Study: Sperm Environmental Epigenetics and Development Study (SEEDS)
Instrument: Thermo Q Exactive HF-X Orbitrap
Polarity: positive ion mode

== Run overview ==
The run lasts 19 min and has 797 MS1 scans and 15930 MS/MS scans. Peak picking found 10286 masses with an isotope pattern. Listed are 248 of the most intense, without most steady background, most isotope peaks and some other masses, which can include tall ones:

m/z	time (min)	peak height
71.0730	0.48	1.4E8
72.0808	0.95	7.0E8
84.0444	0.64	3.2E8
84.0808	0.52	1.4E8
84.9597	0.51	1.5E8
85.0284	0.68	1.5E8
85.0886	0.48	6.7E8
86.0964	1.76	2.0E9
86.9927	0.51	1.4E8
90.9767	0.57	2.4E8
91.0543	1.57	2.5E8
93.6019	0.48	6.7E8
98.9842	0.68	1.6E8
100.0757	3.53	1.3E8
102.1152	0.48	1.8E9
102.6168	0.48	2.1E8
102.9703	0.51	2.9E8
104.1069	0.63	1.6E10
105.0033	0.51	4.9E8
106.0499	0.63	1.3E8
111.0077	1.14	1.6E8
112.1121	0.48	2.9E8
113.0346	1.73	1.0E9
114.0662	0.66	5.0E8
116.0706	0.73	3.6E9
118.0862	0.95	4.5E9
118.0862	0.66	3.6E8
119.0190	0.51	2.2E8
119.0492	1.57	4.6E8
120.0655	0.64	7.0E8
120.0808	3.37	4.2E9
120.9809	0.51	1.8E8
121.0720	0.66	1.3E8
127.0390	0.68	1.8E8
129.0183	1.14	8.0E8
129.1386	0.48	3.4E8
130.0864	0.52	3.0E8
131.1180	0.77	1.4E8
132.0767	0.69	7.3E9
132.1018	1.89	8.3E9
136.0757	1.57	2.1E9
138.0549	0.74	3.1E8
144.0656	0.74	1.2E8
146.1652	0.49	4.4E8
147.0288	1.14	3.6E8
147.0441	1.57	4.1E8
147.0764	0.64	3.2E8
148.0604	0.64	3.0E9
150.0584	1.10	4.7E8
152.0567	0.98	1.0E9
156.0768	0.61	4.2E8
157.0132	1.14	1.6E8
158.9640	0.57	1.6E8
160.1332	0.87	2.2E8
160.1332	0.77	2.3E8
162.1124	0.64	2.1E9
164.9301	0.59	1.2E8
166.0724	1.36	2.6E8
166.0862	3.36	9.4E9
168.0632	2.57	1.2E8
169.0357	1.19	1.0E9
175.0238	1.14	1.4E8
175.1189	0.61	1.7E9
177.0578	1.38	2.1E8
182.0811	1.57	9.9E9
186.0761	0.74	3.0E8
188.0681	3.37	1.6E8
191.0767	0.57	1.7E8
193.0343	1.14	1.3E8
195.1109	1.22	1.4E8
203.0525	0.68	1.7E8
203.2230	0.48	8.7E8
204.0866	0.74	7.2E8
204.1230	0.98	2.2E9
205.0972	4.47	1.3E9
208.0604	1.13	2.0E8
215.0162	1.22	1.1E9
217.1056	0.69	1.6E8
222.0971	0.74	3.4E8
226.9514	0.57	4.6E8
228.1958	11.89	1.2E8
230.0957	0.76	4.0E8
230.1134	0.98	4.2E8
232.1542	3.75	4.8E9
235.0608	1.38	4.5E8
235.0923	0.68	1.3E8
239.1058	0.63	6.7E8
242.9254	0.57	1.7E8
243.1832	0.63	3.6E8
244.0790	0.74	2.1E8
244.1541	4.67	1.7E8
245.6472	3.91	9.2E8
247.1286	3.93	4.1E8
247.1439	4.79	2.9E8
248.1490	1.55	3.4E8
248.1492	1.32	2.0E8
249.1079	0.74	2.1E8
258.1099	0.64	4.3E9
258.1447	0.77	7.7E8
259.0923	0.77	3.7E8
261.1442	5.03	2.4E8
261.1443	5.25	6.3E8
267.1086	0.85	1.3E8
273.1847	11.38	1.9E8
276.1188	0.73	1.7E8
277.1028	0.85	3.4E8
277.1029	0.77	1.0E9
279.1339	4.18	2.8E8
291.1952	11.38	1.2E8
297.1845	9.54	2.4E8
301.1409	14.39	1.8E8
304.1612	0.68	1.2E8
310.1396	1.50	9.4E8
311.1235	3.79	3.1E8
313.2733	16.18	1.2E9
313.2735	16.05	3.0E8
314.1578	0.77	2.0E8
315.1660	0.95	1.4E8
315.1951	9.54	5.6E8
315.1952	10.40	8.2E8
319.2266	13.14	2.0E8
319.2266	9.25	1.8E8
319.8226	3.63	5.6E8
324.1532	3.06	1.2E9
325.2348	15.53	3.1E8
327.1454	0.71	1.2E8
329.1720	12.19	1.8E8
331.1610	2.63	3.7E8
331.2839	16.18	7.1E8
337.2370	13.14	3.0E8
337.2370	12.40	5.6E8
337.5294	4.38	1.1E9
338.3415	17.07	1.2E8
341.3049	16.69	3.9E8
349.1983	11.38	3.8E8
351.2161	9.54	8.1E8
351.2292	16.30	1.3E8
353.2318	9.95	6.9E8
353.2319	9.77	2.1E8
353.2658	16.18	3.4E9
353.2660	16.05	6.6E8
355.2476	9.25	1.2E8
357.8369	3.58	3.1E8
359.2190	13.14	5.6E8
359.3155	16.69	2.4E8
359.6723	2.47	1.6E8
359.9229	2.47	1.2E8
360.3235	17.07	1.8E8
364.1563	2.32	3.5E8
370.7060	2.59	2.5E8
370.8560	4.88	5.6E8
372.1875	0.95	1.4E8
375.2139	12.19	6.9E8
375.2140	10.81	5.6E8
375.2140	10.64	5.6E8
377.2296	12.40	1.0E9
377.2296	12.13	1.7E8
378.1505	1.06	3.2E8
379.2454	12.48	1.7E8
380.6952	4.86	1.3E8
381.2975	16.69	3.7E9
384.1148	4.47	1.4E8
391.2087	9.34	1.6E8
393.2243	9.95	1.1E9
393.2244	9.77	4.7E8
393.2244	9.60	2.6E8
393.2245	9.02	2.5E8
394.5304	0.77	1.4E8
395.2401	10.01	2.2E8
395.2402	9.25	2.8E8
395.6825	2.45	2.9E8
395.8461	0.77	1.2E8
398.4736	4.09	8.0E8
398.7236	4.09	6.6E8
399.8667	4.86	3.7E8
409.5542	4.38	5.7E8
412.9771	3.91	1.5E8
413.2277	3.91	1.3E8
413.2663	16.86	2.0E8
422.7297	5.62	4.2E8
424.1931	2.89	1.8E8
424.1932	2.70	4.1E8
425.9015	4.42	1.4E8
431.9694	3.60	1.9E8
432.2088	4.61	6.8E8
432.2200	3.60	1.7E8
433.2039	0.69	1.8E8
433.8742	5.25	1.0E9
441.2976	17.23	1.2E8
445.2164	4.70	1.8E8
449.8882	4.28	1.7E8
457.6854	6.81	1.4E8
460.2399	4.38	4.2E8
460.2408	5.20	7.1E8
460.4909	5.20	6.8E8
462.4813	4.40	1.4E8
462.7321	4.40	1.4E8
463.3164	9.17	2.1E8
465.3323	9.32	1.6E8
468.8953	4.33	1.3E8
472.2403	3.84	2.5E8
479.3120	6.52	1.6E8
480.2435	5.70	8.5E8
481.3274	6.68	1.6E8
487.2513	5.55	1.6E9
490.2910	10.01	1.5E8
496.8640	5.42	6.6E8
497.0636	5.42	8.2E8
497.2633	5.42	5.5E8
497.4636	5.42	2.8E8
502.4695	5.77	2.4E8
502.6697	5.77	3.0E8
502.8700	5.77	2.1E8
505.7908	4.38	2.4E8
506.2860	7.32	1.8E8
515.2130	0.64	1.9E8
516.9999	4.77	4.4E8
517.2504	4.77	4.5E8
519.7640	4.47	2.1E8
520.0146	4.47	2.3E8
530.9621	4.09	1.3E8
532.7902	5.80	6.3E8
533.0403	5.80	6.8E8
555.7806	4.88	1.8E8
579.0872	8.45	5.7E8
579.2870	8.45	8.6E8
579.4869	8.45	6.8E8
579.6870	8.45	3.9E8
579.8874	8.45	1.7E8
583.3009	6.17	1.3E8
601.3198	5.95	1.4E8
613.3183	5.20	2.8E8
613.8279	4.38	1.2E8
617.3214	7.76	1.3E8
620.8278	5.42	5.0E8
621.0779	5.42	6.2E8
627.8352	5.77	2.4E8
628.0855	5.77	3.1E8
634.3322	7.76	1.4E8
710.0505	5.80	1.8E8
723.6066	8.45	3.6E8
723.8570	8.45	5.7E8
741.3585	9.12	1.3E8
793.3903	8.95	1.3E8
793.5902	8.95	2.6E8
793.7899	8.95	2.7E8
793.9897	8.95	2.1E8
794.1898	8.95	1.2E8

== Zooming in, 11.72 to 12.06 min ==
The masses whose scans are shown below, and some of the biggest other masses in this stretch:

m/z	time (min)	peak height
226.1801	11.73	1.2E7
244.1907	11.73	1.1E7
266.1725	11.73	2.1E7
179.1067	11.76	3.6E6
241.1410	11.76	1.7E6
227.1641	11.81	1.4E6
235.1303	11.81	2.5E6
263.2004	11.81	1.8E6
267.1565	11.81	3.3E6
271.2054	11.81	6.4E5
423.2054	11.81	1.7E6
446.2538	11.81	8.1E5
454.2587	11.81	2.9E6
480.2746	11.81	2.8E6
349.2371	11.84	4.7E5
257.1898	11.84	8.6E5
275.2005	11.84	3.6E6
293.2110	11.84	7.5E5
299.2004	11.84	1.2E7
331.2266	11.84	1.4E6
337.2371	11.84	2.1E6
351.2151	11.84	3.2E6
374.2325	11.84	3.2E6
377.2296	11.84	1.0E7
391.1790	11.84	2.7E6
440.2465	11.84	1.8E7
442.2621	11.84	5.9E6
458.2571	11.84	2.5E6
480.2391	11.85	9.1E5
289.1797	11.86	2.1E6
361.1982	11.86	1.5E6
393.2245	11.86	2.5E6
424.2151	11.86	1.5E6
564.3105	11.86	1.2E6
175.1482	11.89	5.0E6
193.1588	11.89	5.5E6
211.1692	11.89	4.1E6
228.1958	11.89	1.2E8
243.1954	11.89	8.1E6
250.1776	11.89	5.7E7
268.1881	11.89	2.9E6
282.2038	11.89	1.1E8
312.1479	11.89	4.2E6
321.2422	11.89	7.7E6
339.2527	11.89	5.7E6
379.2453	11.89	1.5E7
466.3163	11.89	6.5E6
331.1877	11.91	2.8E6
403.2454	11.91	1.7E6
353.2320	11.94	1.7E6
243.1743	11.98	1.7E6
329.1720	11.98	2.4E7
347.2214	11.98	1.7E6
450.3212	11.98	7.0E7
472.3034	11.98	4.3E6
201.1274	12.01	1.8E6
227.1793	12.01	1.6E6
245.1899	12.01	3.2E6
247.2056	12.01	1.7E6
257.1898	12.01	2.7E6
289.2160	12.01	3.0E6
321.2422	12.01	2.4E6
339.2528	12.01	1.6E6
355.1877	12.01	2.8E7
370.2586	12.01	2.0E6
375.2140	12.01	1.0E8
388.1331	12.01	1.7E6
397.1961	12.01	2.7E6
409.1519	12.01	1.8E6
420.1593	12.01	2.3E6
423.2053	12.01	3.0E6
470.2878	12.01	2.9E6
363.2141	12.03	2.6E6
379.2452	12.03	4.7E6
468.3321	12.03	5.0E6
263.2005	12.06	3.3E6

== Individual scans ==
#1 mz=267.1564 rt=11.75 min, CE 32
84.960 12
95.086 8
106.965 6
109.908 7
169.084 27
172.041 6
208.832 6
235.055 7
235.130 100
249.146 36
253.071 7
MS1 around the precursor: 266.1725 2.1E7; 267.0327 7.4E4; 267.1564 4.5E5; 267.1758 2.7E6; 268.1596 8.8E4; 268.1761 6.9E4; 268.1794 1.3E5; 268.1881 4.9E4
Ion C13H24NaO4+, likely [M+Na]+ of C13H24O4; structure open. The spectrum may be mixed.
Annotated peaks:
249.146 C13H22NaO3+ loss of H2O
235.130 C12H20NaO3+ loss of CH4O
169.084 C7H14NaO3+ loss of C6H10O
95.086 C7H11+
Ranked candidates for C13H24O4 [M+Na]+:
Brassylic acid, O=C(O)CCCCCCCCCCCC(=O)O, p=17%
other, p=83%

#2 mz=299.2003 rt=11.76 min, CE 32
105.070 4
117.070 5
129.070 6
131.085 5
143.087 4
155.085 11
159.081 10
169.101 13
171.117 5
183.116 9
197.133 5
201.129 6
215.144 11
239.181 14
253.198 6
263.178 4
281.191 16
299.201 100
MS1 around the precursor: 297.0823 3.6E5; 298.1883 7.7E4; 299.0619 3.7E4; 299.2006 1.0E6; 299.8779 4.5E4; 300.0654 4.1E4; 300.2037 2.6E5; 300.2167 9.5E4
Likely 15-deoxy-PGJ2, CCCCCC=CC=C1C(=O)C=CC1CC=CCCCC(=O)O or a close isomer (C20H28O3, [M+H-H2O]+).
Annotated peaks:
299.201 precursor
281.191 C20H25O+ loss of H2O
215.144 C15H19O+ loss of C5H8O
197.133 C15H17+
183.116 C14H15+
171.117 C13H15+
169.101 C13H13+
159.081 C11H11O+
155.085 C12H11+
131.085 C10H11+
129.070 C10H9+
117.070 C9H9+
105.070 C8H9+
Ranked candidates:
15-deoxy-PGJ2, CCCCCC=CC=C1C(=O)C=CC1CC=CCCCC(=O)O as [M+H-H2O]+, p=28%
Prostaglandin J2, CCCCCC(O)C=CC1C(=O)C=CC1CC=CCCCC(=O)O as [M+H-2H2O]+, p=17%
CCCCCC=CC=C1C(=O)CC(O)C1CC=CCCCC(=O)O as [M+H-2H2O]+, p=7%
15-deoxy-Delta(12,14)-prostaglandin A2, CCCCCC=CC=C1C=CC(=O)C1CC=CCCCC(=O)O as [M+H-H2O]+, p=5%
other, p=43%

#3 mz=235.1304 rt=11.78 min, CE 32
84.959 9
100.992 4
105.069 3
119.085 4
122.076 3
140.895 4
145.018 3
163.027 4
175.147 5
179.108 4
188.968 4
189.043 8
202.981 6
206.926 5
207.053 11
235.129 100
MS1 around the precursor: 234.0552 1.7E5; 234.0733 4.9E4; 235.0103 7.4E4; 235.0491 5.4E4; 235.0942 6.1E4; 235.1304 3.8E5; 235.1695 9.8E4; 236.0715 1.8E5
No confident formula. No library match.

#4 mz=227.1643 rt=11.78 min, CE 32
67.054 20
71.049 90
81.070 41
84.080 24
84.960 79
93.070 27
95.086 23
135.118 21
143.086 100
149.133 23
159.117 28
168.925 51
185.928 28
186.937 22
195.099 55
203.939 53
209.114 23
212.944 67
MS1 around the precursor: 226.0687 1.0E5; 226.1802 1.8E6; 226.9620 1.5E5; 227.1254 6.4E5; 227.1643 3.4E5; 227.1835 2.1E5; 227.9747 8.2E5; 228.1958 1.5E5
Low-mass fragments fit 95.086 C7H11+, 93.070 C7H9+, 81.070 C6H9+, 71.049 C4H7O+, 67.054 C5H7+. No confident formula. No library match. The spectrum may be mixed.

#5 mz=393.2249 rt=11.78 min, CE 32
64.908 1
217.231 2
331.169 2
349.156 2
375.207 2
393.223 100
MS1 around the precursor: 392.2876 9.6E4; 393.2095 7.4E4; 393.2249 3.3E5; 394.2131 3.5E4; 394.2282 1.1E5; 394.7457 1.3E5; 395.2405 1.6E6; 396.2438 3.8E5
The ion is C20H34NaO6+. A better scan would help confirm this.

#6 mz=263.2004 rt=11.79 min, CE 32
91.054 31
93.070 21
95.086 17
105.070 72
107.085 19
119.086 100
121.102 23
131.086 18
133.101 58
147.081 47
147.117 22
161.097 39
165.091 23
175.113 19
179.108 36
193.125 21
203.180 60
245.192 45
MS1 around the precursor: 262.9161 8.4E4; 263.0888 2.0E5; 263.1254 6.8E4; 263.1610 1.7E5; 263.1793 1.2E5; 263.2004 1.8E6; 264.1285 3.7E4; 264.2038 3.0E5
Precursor loses C2H4O2 to 203.180. Ranked ion formulas (unconfirmed): C17H27O2+ 0.94. Under C17H27O2+: assigned product ions: 203.180 C15H23+, 175.113 C12H15O+, 165.091 C10H13O2+, 161.097 C11H13O+, 147.117 C11H15+, 147.081 C10H11O+, 133.101 C10H13+, 131.086 C10H11+, 121.102 C9H13+, 119.086 C9H11+, 107.085 C8H11+, 105.070 C8H9+, 95.086 C7H11+, 93.070 C7H9+, 91.054 C7H7+. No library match.

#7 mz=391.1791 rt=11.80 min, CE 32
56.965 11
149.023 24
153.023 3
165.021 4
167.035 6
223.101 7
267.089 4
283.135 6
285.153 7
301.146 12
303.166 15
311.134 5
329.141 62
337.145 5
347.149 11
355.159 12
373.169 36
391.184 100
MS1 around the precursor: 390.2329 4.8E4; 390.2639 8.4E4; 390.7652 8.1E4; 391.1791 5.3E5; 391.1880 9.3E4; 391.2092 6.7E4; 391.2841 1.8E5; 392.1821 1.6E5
Precursor loses H2O to 373.169, 2 H2O to 355.159. No confident formula. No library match.

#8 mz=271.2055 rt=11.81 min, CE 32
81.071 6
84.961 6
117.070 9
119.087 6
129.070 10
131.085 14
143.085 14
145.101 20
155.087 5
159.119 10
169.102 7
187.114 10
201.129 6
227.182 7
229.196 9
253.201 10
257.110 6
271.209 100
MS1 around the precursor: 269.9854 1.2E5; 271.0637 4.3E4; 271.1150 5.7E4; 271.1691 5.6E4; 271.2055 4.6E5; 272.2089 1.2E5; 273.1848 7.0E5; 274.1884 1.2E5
Precursor loses C2H2O to 229.196. Ranked ion formulas (unconfirmed): C19H27O+ 0.51. Under C19H27O+: fragments: 229.196 C17H25+, 169.102 C13H13+, 145.101 C11H13+, 143.085 C11H11+, 131.085 C10H11+, 129.070 C10H9+, 117.070 C9H9+, 81.071 C6H9+. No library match.

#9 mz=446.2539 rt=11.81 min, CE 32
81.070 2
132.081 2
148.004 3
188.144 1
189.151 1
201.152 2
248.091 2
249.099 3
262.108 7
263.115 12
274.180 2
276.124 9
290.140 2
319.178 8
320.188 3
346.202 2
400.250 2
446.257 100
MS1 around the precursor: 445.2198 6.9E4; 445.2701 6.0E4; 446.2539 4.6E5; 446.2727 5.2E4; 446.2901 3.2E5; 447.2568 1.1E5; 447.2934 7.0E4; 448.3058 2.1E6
Tentative composition C25H36NO6+. The spectrum may be mixed.
Annotated peaks:
446.257 precursor
400.250 C24H34NO4+ loss of CH2O2
346.202 C20H28NO4+
319.178 C18H25NO4+•
276.124 C15H18NO4+
274.180 C17H24NO2+
263.115 C14H17NO4+•
262.108 C14H16NO4+
249.099 C13H15NO4+•
248.091 C13H14NO4+
201.152 C14H19N+•
189.151 C13H19N+•
188.144 C13H18N+
132.081 C9H10N+
81.070 C6H9+

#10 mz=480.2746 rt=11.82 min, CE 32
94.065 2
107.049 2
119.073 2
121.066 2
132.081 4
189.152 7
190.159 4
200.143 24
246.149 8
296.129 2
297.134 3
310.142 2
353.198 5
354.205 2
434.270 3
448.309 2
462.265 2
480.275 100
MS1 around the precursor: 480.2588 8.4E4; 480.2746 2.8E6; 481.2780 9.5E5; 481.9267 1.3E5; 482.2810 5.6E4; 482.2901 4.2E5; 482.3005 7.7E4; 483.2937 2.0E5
Ion C29H38NO5+, likely [M+H]+ of C29H37NO5; structure open.
Annotated peaks:
480.275 precursor
462.265 C29H36NO4+ loss of H2O
434.270 C28H36NO3+ loss of CH2O2
353.198 C22H27NO3+•
296.129 C18H18NO3+
246.149 C15H20NO2+
200.143 C14H18N+
190.159 C13H20N+
189.152 C13H19N+•
132.081 C9H10N+
121.066 C8H9O+
107.049 C7H7O+
94.065 C6H8N+

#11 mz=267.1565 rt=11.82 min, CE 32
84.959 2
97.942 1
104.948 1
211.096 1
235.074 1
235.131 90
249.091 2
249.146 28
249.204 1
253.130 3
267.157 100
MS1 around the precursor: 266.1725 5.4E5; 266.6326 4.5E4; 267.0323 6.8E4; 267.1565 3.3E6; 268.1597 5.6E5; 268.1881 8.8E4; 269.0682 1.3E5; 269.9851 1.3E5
Ion C13H24NaO4+, likely [M+Na]+ of C13H24O4; structure open. A better scan would help confirm this.
Annotated peaks:
267.157 precursor
249.146 C13H22NaO3+ loss of H2O
235.131 C12H20NaO3+ loss of CH4O
Ranked candidates for C13H24O4 [M+Na]+:
Brassylic acid, O=C(O)CCCCCCCCCCCC(=O)O, p=12%
other, p=88%

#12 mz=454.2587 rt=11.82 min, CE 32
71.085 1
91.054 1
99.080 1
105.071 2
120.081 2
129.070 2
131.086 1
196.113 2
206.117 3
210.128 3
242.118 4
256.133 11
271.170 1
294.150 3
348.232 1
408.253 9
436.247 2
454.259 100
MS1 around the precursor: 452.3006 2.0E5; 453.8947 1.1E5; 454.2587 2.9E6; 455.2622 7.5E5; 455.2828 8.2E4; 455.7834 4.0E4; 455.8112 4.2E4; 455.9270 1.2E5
The ion is C27H36NO5+.
Annotated peaks:
454.259 precursor
436.247 C27H34NO4+ loss of H2O
408.253 C26H34NO3+ loss of CH2O2
348.232 C24H30NO+
294.150 C19H20NO2+
271.170 C18H23O2+
256.133 C16H18NO2+
242.118 C15H16NO2+
210.128 C15H16N+
206.117 C12H16NO2+
196.113 C14H14N+
131.086 C10H11+
129.070 C10H9+
120.081 C8H10N+
105.071 C8H9+
99.080 C6H11O+
91.054 C7H7+
71.085 C5H11+

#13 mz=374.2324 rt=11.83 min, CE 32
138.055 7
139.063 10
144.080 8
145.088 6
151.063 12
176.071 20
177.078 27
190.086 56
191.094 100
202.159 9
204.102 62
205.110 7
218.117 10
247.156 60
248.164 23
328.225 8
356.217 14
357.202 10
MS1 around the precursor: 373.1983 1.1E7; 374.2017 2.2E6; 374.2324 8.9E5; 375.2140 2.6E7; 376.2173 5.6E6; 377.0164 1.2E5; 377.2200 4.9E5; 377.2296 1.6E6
Ranked ion formulas (unconfirmed): C22H32NO4+ 0.96. Under C22H32NO4+: fragment formulas: 248.164 C15H22NO2+, 218.117 C13H16NO2+, 204.102 C12H14NO2+, 202.159 C14H20N+, 190.086 C11H12NO2+, 176.071 C10H10NO2+, 144.080 C10H10N+, 138.055 C7H8NO2+. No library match. The spectrum may be mixed.

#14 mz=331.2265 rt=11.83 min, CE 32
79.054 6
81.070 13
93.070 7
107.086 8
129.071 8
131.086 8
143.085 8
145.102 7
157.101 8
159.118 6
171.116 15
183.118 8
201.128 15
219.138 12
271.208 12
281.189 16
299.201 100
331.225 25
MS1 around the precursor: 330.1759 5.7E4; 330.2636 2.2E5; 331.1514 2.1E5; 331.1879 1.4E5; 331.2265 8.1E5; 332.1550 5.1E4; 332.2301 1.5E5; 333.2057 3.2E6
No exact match. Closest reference: Butaprost, CCCC1(C(O)CC=CC2C(O)CC(=O)C2CCCCCCC(=O)OC)CCC1 ([M+H-2H2O]+ 373.2737), shifted by -42.0470 (-C3H6). Ion formula C21H31O3+. The link is tentative.
Annotated peaks:
331.225 precursor
299.201 C20H27O2+ loss of CH4O
219.138 C14H19O2+
201.128 C14H17O+
183.118 C14H15+
171.116 C13H15+
159.118 C12H15+
157.101 C12H13+
145.102 C11H13+
143.085 C11H11+
131.086 C10H11+
129.071 C10H9+
107.086 C8H11+
93.070 C7H9+
81.070 C6H9+
79.054 C6H7+

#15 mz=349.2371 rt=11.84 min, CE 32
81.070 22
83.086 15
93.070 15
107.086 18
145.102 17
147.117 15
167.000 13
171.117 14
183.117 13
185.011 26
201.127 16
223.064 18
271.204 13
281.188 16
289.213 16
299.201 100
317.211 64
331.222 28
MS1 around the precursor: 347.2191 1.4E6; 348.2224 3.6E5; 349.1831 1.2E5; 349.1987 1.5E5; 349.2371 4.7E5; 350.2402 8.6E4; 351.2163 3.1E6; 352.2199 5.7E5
The ion is C21H33O4+.
Annotated peaks:
317.211 C20H29O3+ loss of CH4O
299.201 C20H27O2+
201.127 C14H17O+
183.117 C14H15+
171.117 C13H15+
147.117 C11H15+
145.102 C11H13+
107.086 C8H11+
93.070 C7H9+
83.086 C6H11+
81.070 C6H9+

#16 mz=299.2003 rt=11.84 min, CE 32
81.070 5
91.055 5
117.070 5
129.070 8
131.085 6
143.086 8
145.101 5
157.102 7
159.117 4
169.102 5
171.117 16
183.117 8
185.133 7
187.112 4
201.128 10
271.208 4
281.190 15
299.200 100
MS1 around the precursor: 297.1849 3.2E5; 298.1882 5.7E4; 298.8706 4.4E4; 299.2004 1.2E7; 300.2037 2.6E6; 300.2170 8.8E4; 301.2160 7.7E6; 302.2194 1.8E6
The ion is C20H27O2+.
Annotated peaks:
299.200 precursor
281.190 C20H25O+ loss of H2O
201.128 C14H17O+ loss of C6H10O
187.112 C13H15O+
185.133 C14H17+
183.117 C14H15+
171.117 C13H15+
169.102 C13H13+
159.117 C12H15+
157.102 C12H13+
145.101 C11H13+
143.086 C11H11+
131.085 C10H11+
129.070 C10H9+
117.070 C9H9+
91.055 C7H7+
81.070 C6H9+
Ranked candidates for C20H30O4 [M+H-2H2O]+:
Prostaglandin J2, CCCCCC(O)C=CC1C(=O)C=CC1CC=CCCCC(=O)O, p=12%
other, p=88%

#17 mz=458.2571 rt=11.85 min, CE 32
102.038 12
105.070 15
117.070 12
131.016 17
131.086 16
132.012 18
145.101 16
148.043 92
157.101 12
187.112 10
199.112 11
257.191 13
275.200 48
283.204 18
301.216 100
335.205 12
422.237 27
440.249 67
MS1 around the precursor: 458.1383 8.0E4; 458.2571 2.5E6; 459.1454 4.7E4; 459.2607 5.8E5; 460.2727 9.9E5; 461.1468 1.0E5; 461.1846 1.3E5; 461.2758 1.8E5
Ion C23H40NO6S+, likely [M+H]+ of C23H39NO6S; structure open.
Annotated peaks:
422.237 C23H36NO4S+ loss of 2 H2O
335.205 C20H31O2S+
301.216 C20H29O2+
275.200 C18H27O2+
257.191 C18H25O+
199.112 C14H15O+
187.112 C13H15O+
157.101 C12H13+
148.043 C5H10NO2S+
145.101 C11H13+
132.012 C4H6NO2S+
131.086 C10H11+
131.016 C5H7O2S+
117.070 C9H9+
105.070 C8H9+
102.038 C4H8NS+
Ranked candidates for C23H39NO6S [M+H]+:
eLTB3, CCCCCC=CCC(O)CC=CC=CC(SCC(N)C(=O)O)C(O)CCCC(=O)O, p=10%
other, p=90%

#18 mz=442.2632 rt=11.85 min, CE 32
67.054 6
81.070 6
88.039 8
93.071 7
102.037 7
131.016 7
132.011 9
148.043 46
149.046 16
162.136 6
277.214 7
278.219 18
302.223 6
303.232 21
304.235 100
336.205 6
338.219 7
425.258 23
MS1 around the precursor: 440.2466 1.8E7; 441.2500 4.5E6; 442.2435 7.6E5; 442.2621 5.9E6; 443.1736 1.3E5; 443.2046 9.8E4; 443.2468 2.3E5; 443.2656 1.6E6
The ion is C23H40NO5S+. A better scan would help confirm this. Much of the strong signal is not assigned to this ion.

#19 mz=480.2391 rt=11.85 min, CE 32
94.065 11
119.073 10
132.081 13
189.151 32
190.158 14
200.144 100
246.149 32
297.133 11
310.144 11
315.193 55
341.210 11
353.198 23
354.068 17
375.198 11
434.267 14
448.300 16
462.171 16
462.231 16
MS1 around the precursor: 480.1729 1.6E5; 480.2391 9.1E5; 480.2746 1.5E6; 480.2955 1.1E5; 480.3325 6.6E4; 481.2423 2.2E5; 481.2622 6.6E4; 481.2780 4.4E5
Ion C23H39NNaO6S+, likely [M+Na]+ of C23H39NO6S; structure open. A better scan would help confirm this. The spectrum may be mixed.
Annotated peaks:
341.210 C22H29O3+
315.193 C18H28NaO3+
310.144 C14H25NNaO3S+
297.133 C15H21O6+
246.149 C15H20NO2+
200.144 C14H18N+
190.158 C13H20N+
189.151 C13H19N+•
132.081 C9H10N+
94.065 C6H8N+

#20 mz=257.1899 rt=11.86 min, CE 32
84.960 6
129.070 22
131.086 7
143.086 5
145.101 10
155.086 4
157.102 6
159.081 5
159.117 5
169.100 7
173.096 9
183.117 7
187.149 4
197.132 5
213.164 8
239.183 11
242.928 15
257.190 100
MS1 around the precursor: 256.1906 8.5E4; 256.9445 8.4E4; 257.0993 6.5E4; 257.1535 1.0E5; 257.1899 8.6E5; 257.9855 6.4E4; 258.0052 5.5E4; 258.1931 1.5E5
The ion is C18H25O+.
Annotated peaks:
257.190 precursor
213.164 C16H21+ loss of C2H4O
197.132 C15H17+ loss of C3H8O
187.149 C14H19+ loss of C4H6O
183.117 C14H15+ loss of C4H10O
173.096 C12H13O+ loss of C6H12
159.117 C12H15+ loss of C6H10O
159.081 C11H11O+ loss of C7H14
157.102 C12H13+
155.086 C12H11+
145.101 C11H13+
143.086 C11H11+
131.086 C10H11+
129.070 C10H9+

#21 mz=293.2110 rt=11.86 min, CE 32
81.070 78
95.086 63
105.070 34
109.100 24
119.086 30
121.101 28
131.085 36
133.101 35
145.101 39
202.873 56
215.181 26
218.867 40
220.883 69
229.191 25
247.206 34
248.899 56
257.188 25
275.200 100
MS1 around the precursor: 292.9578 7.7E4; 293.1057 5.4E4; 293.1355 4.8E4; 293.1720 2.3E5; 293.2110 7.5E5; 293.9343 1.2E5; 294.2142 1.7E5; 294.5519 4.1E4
The ion is C18H29O3+.
Annotated peaks:
247.206 C17H27O+ loss of CH2O2
145.101 C11H13+
133.101 C10H13+
131.085 C10H11+
121.101 C9H13+
119.086 C9H11+
109.100 C8H13+
105.070 C8H9+
95.086 C7H11+
81.070 C6H9+

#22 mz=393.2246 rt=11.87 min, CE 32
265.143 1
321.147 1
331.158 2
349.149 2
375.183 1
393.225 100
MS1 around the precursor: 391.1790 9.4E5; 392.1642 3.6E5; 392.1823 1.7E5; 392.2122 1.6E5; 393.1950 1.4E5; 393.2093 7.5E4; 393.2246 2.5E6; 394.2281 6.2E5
The ion is C20H34NaO6+. A better scan would help confirm this.

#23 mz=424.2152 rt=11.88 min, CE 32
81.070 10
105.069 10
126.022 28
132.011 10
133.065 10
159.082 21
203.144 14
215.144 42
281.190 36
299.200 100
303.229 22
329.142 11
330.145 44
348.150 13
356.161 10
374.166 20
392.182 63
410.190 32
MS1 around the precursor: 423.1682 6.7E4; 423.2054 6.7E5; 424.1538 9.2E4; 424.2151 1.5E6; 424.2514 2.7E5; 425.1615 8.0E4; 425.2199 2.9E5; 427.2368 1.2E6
Tentative composition C22H34NO5S+.
Annotated peaks:
329.142 C16H25O5S+ loss of C6H9N
299.200 C20H27O2+
281.190 C20H25O+
215.144 C15H19O+
203.144 C14H19O+
133.065 C9H9O+
132.011 C4H6NO2S+
126.022 C2H8NO3S+
105.069 C8H9+
81.070 C6H9+

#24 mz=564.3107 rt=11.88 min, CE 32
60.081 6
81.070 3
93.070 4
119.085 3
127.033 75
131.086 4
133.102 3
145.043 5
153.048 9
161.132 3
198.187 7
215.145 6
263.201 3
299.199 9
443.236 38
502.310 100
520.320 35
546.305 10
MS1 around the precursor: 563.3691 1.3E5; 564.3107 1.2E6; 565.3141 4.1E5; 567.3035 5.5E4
Precursor loses CO2 to 520.320. Low-mass fragments fit 60.081 C3H10N+. Ranked ion formulas (unconfirmed): C29H46N3O6S+ 0.30. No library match.

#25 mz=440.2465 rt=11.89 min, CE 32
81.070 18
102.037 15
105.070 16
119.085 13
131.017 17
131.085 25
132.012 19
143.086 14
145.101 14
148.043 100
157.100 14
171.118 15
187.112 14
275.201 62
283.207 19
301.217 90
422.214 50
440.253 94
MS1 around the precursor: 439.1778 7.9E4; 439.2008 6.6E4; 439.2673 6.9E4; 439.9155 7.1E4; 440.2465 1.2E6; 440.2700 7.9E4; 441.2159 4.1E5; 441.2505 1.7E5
Appears at about the same time as scan 17, and the two masses fit one molecule, C23H39NO6S, as [M+H]+ there and [M+H-H2O]+ here. From this scan alone: Low-mass fragments fit 145.101 C11H13+, 131.085 C10H11+, 119.085 C9H11+, 105.070 C8H9+, 81.070 C6H9+. No confident formula. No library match.

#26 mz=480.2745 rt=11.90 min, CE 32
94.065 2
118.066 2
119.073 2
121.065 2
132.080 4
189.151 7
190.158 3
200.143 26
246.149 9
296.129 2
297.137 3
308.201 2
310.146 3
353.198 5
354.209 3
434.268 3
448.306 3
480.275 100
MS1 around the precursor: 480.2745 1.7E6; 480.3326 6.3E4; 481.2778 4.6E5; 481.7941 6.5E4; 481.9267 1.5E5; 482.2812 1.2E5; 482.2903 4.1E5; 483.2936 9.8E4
Ion C29H38NO5+, likely [M+H]+ of C29H37NO5; structure open.
Annotated peaks:
480.275 precursor
434.268 C28H36NO3+ loss of CH2O2
353.198 C22H27NO3+•
308.201 C21H26NO+
296.129 C18H18NO3+
246.149 C15H20NO2+
200.143 C14H18N+
190.158 C13H20N+
189.151 C13H19N+•
132.080 C9H10N+
121.065 C8H9O+
118.066 C8H8N+
94.065 C6H8N+

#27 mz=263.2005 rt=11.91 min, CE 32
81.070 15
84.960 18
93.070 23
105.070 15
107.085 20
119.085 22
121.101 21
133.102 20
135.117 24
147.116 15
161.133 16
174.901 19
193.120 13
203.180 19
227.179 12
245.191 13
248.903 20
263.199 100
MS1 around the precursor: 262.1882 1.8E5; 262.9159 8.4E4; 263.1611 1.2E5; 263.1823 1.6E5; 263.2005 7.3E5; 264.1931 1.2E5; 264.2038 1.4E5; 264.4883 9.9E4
Precursor loses H2O to 245.191, 2 H2O to 227.179, C2H4O2 to 203.180. Low-mass fragments fit 161.133 C12H17+, 147.116 C11H15+, 135.117 C10H15+, 133.102 C10H13+, 121.101 C9H13+, 107.085 C8H11+, 105.070 C8H9+, 93.070 C7H9+, 81.070 C6H9+. No confident formula. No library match.

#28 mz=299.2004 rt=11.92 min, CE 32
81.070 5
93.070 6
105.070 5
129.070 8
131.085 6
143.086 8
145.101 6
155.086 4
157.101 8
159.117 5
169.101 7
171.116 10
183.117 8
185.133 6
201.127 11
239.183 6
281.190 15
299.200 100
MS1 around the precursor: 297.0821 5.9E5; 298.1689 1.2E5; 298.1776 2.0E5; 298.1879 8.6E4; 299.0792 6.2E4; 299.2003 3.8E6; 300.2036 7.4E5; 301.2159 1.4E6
The ion is C20H27O2+.
Annotated peaks:
299.200 precursor
281.190 C20H25O+ loss of H2O
201.127 C14H17O+ loss of C6H10O
185.133 C14H17+
183.117 C14H15+
171.116 C13H15+
169.101 C13H13+
159.117 C12H15+
157.101 C12H13+
155.086 C12H11+
145.101 C11H13+
143.086 C11H11+
131.085 C10H11+
129.070 C10H9+
105.070 C8H9+
93.070 C7H9+
81.070 C6H9+

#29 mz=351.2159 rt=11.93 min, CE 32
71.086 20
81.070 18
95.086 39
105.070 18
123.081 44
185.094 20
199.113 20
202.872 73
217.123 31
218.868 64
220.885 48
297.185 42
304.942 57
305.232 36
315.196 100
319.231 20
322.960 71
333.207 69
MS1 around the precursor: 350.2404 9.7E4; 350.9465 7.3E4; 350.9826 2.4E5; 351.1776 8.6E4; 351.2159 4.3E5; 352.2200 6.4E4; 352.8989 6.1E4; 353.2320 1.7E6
Tentative composition C20H31O5+.

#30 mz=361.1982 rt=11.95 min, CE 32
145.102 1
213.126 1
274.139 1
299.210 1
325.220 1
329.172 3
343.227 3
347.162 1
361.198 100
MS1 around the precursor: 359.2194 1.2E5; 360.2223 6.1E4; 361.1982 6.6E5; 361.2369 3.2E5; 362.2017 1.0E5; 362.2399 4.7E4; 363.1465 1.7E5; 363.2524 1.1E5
Tentative composition C19H30NaO5+.

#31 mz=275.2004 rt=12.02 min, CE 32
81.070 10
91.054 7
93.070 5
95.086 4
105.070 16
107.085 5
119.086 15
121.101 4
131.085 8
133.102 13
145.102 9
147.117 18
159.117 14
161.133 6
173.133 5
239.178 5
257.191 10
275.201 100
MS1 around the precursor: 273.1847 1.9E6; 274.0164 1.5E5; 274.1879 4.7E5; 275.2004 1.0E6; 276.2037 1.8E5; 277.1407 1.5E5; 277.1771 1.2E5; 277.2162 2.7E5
The ion is C18H27O2+.
Annotated peaks:
275.201 precursor
257.191 C18H25O+ loss of H2O
173.133 C13H17+
161.133 C12H17+
159.117 C12H15+
147.117 C11H15+
145.102 C11H13+
133.102 C10H13+
131.085 C10H11+
121.101 C9H13+
119.086 C9H11+
107.085 C8H11+
105.070 C8H9+
95.086 C7H11+
93.070 C7H9+
91.054 C7H7+
81.070 C6H9+

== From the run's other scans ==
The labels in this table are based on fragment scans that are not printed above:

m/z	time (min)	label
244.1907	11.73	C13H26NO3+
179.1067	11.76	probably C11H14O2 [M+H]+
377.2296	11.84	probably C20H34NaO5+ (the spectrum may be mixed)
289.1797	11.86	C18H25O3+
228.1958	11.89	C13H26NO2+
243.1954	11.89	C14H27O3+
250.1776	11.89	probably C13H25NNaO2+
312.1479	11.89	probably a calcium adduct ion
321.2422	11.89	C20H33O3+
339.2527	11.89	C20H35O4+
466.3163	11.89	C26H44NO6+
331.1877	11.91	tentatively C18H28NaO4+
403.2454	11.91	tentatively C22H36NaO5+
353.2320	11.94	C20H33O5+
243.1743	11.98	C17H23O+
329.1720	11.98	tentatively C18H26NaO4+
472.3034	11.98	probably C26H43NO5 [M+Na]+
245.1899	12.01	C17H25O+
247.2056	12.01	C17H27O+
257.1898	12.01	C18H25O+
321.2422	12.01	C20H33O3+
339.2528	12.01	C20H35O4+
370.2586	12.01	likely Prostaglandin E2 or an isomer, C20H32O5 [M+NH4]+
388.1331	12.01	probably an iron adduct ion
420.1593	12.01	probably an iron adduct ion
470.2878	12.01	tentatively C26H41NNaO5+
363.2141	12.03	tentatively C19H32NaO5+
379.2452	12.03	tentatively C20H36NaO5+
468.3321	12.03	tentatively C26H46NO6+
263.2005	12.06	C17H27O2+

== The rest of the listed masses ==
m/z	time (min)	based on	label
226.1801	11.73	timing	probably [M+H-H2O]+ of the molecule that gives 244.1907 (C13H25NO3)
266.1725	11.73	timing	probably [M+Na]+ of the molecule that gives 244.1907 (C13H25NO3)
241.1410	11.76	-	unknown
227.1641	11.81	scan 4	unknown
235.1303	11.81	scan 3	unknown
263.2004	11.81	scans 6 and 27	unknown
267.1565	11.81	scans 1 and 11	probably C13H24O4 [M+Na]+ (the spectrum may be mixed)
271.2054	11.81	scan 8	unknown
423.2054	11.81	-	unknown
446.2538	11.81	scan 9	tentatively C25H36NO6+ (the spectrum may be mixed)
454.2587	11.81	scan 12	C27H36NO5+
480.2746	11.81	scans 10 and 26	probably C29H37NO5 [M+H]+
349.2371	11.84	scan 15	C21H33O4+
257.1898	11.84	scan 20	C18H25O+
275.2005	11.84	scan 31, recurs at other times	C18H27O2+ (perhaps background, or a peak's tail)
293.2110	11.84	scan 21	C18H29O3+
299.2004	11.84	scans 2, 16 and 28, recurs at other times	likely 15-deoxy-PGJ2 or an isomer, C20H28O3 [M+H-H2O]+ (perhaps background, or a peak's tail)
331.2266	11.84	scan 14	C21H31O3+
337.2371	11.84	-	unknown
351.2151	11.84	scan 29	tentatively C20H31O5+
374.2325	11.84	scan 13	unknown
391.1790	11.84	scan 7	unknown
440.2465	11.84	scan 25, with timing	probably [M+H-H2O]+ of the molecule that gives 458.2571 (C23H39NO6S)
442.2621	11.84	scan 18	probably C23H40NO5S+ (the spectrum may be mixed)
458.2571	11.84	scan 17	probably C23H39NO6S [M+H]+
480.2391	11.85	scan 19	probably C23H39NO6S [M+Na]+ (the spectrum may be mixed)
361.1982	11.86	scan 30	tentatively C19H30NaO5+
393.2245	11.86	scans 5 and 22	probably C20H34NaO6+
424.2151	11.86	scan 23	tentatively C22H34NO5S+
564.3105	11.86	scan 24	unknown
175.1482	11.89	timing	probably [M+H-2H2O]+ of the molecule that gives 228.1958 (C13H22O2)
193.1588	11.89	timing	probably [M+H-H2O]+ of the molecule that gives 228.1958 (C13H22O2)
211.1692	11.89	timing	probably [M+H]+ of the molecule that gives 228.1958 (C13H22O2)
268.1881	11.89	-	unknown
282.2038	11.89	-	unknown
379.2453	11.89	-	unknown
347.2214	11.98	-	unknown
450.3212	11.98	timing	probably [M+H]+ of the molecule that gives 472.3034 (C26H43NO5)
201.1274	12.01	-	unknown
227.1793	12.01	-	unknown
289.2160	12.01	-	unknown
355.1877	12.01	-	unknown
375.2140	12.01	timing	probably [M+Na]+ of the molecule that gives 370.2586 (likely Prostaglandin E2 or an isomer)
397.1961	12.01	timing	probably [M+2Na-H]+ of the molecule that gives 370.2586 (likely Prostaglandin E2 or an isomer)
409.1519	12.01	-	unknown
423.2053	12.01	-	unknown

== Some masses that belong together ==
- At 11.73 min, 3 masses probably come from one molecule, C13H25NO3: 244.1907 [M+H]+, 266.1725 [M+Na]+ and 226.1801 [M+H-H2O]+.
- At 11.84 min, 2 masses probably come from one molecule, C23H39NO6S: 458.2571 [M+H]+ and 440.2465 [M+H-H2O]+.
- At 11.89 min, 4 masses probably come from one molecule, C13H22O2: 228.1958 [M+NH4]+, 211.1692 [M+H]+, 193.1588 [M+H-H2O]+ and 175.1482 [M+H-2H2O]+.
- At 11.98 min, 2 masses probably come from one molecule, C26H43NO5: 472.3034 [M+Na]+ and 450.3212 [M+H]+.
- At 12.01 min, 3 masses probably come from one molecule, likely Prostaglandin E2 or an isomer (C20H32O5): 370.2586 [M+NH4]+, 375.2140 [M+Na]+ and 397.1961 [M+2Na-H]+.